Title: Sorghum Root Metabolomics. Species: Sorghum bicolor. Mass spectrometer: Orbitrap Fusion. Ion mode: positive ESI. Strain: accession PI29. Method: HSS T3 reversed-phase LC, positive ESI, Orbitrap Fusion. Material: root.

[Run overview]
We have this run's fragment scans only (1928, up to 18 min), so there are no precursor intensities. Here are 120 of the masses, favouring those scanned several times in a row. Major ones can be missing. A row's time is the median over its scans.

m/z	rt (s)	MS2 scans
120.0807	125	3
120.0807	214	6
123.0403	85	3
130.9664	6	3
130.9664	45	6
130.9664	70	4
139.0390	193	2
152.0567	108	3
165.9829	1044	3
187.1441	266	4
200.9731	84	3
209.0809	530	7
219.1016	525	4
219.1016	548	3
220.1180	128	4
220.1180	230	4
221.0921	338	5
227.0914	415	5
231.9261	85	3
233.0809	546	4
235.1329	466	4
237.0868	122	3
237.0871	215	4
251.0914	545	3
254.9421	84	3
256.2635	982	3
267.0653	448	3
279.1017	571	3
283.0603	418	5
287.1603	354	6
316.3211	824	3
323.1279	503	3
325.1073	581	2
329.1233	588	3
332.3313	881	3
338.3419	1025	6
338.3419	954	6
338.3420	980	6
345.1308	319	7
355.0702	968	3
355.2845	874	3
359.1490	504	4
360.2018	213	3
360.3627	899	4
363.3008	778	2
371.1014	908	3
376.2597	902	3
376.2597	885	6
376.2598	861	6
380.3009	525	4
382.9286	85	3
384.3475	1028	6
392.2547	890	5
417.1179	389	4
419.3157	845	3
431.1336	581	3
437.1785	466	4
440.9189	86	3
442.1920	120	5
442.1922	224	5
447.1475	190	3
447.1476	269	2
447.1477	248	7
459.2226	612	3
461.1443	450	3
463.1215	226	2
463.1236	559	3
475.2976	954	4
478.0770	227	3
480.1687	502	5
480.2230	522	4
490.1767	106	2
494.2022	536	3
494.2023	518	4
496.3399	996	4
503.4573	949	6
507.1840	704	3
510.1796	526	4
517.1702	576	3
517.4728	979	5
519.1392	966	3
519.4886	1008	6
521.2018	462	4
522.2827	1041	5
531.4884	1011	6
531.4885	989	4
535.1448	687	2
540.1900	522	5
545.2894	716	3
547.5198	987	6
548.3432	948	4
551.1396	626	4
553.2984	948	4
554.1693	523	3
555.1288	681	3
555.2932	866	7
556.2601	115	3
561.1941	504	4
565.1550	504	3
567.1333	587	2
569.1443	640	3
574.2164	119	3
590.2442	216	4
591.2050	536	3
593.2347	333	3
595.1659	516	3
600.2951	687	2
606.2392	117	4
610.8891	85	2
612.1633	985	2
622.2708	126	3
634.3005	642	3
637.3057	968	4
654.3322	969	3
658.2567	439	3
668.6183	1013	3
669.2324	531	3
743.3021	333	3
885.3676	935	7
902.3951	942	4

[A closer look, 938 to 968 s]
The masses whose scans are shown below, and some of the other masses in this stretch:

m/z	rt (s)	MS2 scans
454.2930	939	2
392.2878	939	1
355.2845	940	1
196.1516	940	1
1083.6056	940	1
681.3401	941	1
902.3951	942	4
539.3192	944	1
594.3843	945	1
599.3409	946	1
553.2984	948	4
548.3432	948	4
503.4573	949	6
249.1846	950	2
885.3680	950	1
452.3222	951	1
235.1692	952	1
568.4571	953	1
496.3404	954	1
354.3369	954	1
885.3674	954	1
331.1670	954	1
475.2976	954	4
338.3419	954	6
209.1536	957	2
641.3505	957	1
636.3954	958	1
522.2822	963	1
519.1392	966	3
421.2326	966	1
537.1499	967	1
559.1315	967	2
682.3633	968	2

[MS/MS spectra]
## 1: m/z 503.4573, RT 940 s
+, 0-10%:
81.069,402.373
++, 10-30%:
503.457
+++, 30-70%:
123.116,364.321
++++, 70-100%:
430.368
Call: Level 4: C32H58N2O2 | [M+H]+.
Fragment ions:
- 123.116 C9H15+
- 364.321 C23H42NO2+
- 430.368 C28H48NO2+
- 503.457 C32H59N2O2+ precursor

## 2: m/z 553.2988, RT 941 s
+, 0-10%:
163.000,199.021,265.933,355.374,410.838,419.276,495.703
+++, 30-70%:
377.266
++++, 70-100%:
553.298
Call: Likely formula C27H46O10 ([M+Na]+, ion C27H46NaO10+).
Possible structures for C27H46O10 [M+Na]+ (probability):
- 0.20 CCCCCC=CCC=CCCCCCCCC(=O)OCC(O)COC1OC(C(=O)O)C(O)C(O)C1O
- 0.80 none of these
Fragment ions:
- 163.000 C6H4NaO4+
- 199.021 C6H8NaO6+
- 377.266 C21H38NaO4+
- 419.276 C23H40NaO5+
- 553.298 C27H46NaO10+ precursor

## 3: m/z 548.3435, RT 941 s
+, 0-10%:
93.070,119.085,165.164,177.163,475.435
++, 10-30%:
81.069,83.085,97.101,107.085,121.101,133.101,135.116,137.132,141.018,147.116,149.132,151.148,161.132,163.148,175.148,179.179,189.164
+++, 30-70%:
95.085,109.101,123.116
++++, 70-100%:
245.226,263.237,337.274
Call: Elutes with scan 2, and the two masses fit one molecule, C27H46O10, as [M+Na]+ there and [M+NH4]+ here. So this ion is probably C27H50NO10+.
Fragment ions:
- 81.069 C6H9+
- 83.085 C6H11+
- 93.070 C7H9+
- 95.085 C7H11+
- 97.101 C7H13+
- 107.085 C8H11+
- 109.101 C8H13+
- 119.085 C9H11+
- 121.101 C9H13+
- 123.116 C9H15+
- 133.101 C10H13+
- 135.116 C10H15+
- 137.132 C10H17+
- 141.018 C6H5O4+
- 147.116 C11H15+
- 149.132 C11H17+
- 151.148 C11H19+
- 161.132 C12H17+
- 163.148 C12H19+
- 165.164 C12H21+
- 175.148 C13H19+
- 177.163 C13H21+
- 179.179 C13H23+
- 189.164 C14H21+
- 245.226 C18H29+
- 263.237 C18H31O+

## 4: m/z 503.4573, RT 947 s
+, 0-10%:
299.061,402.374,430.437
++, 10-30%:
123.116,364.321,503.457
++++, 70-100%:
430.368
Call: C32H59N2O2+ fits the precursor's mass; [M+H]+ of C32H58N2O2. Structure not assigned.
Fragment ions:
- 123.116 C9H15+
- 364.321 C23H42NO2+
- 430.368 C28H48NO2+
- 503.457 C32H59N2O2+ precursor

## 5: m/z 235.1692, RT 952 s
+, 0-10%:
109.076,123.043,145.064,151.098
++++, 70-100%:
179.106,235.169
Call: Likely formula C15H22O2 ([M+H]+, ion C15H23O2+).
Possible structures for C15H22O2 [M+H]+ (probability):
- 0.26 butyl 4-tert-butylbenzoate, CCCCOC(=O)c1ccc(C(C)(C)C)cc1
- 0.05 2-methylpropyl 4-tert-butylbenzoate, CC(C)COC(=O)c1ccc(C(C)(C)C)cc1
- 0.04 butyl 4-(2-methylpropyl)benzoate, CCCCOC(=O)c1ccc(CC(C)C)cc1
- 0.65 none of these
Fragment ions:
- 123.043 C7H7O2+
- 179.106 C11H15O2+
- 235.169 C15H23O2+ precursor

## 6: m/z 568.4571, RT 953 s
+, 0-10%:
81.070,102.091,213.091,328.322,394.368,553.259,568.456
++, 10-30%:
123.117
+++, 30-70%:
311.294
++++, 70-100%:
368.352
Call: Composition C33H62NO6+; not identified further. Class: Fatty Acyls.
Fragment ions:
- 102.091 C5H12NO+
- 123.117 C9H15+
- 311.294 C20H39O2+
- 368.352 C23H46NO2+
- 394.368 C25H48NO2+
- 568.456 C33H62NO6+ precursor

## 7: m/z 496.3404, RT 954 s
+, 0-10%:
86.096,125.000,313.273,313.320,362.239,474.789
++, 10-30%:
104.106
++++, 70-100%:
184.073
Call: Level 3: LPC 16:0 | C24H50NO7P | [M+H]+. The spectrum gives chain length, not branching or attachment site.
Fragment ions:
- 86.096 C5H12N+
- 104.106 C5H14NO+
- 184.073 C5H15NO4P+
- 313.273 C19H37O3+

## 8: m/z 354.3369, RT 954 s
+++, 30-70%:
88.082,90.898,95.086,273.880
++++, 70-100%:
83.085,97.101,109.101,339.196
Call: Composition C22H44NO2+; not identified further.
Fragment ions:
- 83.085 C6H11+
- 95.086 C7H11+
- 97.101 C7H13+
- 109.101 C8H13+

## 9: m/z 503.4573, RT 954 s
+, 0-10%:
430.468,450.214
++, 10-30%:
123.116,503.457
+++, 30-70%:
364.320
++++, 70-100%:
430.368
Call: C32H59N2O2+ fits the precursor's mass; [M+H]+ of C32H58N2O2. Structure not assigned.
Fragment ions:
- 123.116 C9H15+
- 364.320 C23H42NO2+
- 430.368 C28H48NO2+
- 503.457 C32H59N2O2+ precursor

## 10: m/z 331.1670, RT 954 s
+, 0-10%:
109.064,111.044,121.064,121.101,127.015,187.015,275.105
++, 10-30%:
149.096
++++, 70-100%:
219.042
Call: Likely formula C16H27O5P ([M+H]+, ion C16H28O5P+). Class: Organic phosphoric acids and derivatives.
Possible structures for C16H27O5P [M+H]+ (probability):
- 0.50 (3,5-ditert-butyl-4-hydroxyphenyl) dimethyl phosphate, COP(=O)(OC)Oc1cc(C(C)(C)C)c(O)c(C(C)(C)C)c1
- 0.50 none of these
Fragment ions:
- 111.044 C6H7O2+
- 121.064 C8H9O+
- 121.101 C9H13+
- 127.015 C2H8O4P+
- 149.096 C10H13O+
- 187.015 C7H8O4P+
- 219.042 C8H12O5P+

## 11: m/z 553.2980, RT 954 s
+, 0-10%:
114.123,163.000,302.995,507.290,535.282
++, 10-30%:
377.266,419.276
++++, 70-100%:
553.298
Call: Likely formula C27H46O10 ([M+Na]+, ion C27H46NaO10+).
Possible structures for C27H46O10 [M+Na]+ (probability):
- 0.20 CCCCCC=CCC=CCCCCCCCC(=O)OCC(O)COC1OC(C(=O)O)C(O)C(O)C1O
- 0.80 none of these
Fragment ions:
- 163.000 C6H4NaO4+
- 377.266 C21H38NaO4+
- 419.276 C23H40NaO5+
- 507.290 C26H44NaO8+
- 553.298 C27H46NaO10+ precursor

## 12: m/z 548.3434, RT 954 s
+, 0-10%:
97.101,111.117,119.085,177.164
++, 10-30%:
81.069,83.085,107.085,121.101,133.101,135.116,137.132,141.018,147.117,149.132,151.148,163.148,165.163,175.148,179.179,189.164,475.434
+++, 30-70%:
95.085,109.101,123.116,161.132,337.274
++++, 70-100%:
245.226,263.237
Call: This mass peaks at the same time as that of scan 2, and together they fit one molecule, C27H46O10, as [M+Na]+ there and [M+NH4]+ here. That would make the ion C27H50NO10+.
Fragment ions:
- 81.069 C6H9+
- 83.085 C6H11+
- 95.085 C7H11+
- 97.101 C7H13+
- 107.085 C8H11+
- 109.101 C8H13+
- 111.117 C8H15+
- 119.085 C9H11+
- 121.101 C9H13+
- 123.116 C9H15+
- 133.101 C10H13+
- 135.116 C10H15+
- 137.132 C10H17+
- 141.018 C6H5O4+
- 147.117 C11H15+
- 149.132 C11H17+
- 151.148 C11H19+
- 161.132 C12H17+
- 163.148 C12H19+
- 165.163 C12H21+
- 175.148 C13H19+
- 177.164 C13H21+
- 179.179 C13H23+
- 245.226 C18H29+
- 263.237 C18H31O+

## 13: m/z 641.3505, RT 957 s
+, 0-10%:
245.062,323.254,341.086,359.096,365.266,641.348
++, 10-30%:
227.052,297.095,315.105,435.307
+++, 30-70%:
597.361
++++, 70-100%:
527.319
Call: Ion formula probably C31H54NaO12+. This ion alone may not settle the call.
Fragment ions:
- 227.052 C8H12NaO6+
- 245.062 C8H14NaO7+
- 315.105 C12H20NaO8+
- 323.254 C18H36NaO3+
- 359.096 C15H19O10+
- 365.266 C22H37O4+
- 435.307 C24H44NaO5+
- 641.348 C31H54NaO12+ precursor

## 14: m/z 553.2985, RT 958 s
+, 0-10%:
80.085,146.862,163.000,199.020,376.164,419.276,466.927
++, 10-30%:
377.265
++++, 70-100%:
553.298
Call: Likely formula C27H46O10 ([M+Na]+, ion C27H46NaO10+).
Possible structures for C27H46O10 [M+Na]+ (probability):
- 0.20 CCCCCC=CCC=CCCCCCCCC(=O)OCC(O)COC1OC(C(=O)O)C(O)C(O)C1O
- 0.80 none of these
Fragment ions:
- 163.000 C6H4NaO4+
- 377.265 C21H38NaO4+
- 419.276 C23H40NaO5+
- 553.298 C27H46NaO10+ precursor

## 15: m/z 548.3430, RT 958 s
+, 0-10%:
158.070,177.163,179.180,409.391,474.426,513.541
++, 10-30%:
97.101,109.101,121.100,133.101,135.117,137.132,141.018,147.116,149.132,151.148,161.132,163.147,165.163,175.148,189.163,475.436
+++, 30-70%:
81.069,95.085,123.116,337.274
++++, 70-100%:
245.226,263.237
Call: This mass peaks at the same time as that of scan 2, and the two masses fit one molecule, C27H46O10, as [M+Na]+ there and [M+NH4]+ here. The ion is then C27H50NO10+.
Fragment ions:
- 81.069 C6H9+
- 95.085 C7H11+
- 97.101 C7H13+
- 109.101 C8H13+
- 121.100 C9H13+
- 123.116 C9H15+
- 133.101 C10H13+
- 135.117 C10H15+
- 137.132 C10H17+
- 141.018 C6H5O4+
- 147.116 C11H15+
- 149.132 C11H17+
- 151.148 C11H19+
- 161.132 C12H17+
- 163.147 C12H19+
- 165.163 C12H21+
- 175.148 C13H19+
- 177.163 C13H21+
- 179.180 C13H23+
- 189.163 C14H21+
- 245.226 C18H29+
- 263.237 C18H31O+

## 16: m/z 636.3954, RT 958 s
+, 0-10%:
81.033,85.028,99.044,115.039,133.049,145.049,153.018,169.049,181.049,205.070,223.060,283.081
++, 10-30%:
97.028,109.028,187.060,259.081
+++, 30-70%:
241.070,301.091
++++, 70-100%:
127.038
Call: Ion formula probably C31H58NO12+.
Fragment ions:
- 81.033 C5H5O+
- 85.028 C4H5O2+
- 97.028 C5H5O2+
- 109.028 C6H5O2+
- 115.039 C5H7O3+
- 127.038 C6H7O3+
- 145.049 C6H9O4+
- 153.018 C7H5O4+
- 169.049 C8H9O4+
- 181.049 C9H9O4+
- 187.060 C8H11O5+
- 223.060 C11H11O5+
- 241.070 C11H13O6+
- 259.081 C11H15O7+
- 283.081 C13H15O7+
- 301.091 C13H17O8+

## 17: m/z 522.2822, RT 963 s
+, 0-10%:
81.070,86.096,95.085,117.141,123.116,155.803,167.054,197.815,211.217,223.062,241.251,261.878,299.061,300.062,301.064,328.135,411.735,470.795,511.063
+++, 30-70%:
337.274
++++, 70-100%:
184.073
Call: Likely formula C24H44NO9P ([M+H]+, ion C24H45NO9P+). Class: Glycerophospholipids.
Fragment ions:
- 81.070 C6H9+
- 184.073 C5H15NO4P+

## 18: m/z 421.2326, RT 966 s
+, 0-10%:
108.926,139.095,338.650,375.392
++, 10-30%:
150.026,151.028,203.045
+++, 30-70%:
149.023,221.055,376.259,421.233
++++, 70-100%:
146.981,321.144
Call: [M+Na]+ of C18H39O7P; best candidate, uncertain: Tri(butoxyethyl)phosphate, CCCCOCCOP(=O)(OCCOCCCC)OCCOCCCC.

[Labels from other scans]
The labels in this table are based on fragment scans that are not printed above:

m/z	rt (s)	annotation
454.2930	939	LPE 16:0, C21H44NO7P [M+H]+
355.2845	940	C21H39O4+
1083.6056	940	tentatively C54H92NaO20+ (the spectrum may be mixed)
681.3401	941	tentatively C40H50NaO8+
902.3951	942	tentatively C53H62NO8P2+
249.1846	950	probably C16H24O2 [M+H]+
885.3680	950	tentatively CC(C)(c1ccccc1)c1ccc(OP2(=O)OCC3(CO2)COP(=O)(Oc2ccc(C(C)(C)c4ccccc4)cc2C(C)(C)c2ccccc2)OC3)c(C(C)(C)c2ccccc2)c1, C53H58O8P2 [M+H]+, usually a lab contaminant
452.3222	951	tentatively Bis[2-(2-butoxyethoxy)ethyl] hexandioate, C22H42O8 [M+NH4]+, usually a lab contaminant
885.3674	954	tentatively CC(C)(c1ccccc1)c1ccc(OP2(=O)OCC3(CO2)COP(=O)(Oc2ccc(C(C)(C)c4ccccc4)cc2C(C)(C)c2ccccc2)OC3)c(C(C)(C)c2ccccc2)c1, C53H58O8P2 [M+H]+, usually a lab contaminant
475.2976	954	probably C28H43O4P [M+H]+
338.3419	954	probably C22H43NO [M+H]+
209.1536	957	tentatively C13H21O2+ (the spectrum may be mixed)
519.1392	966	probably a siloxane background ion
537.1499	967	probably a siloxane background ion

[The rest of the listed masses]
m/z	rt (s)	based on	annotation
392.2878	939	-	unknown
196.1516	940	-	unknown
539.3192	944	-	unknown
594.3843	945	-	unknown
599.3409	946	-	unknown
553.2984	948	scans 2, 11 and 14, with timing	probably [M+Na]+ of the molecule that gives 548.3432 (C27H46O10)
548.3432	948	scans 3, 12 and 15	probably C27H46O10 [M+NH4]+
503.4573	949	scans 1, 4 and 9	probably C32H58N2O2 [M+H]+
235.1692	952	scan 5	probably C15H22O2 [M+H]+
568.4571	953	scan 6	C33H62NO6+
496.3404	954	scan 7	LPC 16:0, C24H50NO7P [M+H]+
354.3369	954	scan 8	C22H44NO2+
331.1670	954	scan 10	probably C16H27O5P [M+H]+
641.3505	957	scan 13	tentatively C31H54NaO12+
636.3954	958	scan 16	tentatively C31H58NO12+
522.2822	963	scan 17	probably C24H44NO9P [M+H]+
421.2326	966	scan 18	tentatively Tri(butoxyethyl)phosphate, C18H39O7P [M+Na]+, usually a lab contaminant
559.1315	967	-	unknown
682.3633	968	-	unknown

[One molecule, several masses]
- At 948 s, 2 masses probably come from one molecule, C27H46O10: 548.3432 [M+NH4]+ and 553.2984 [M+Na]+.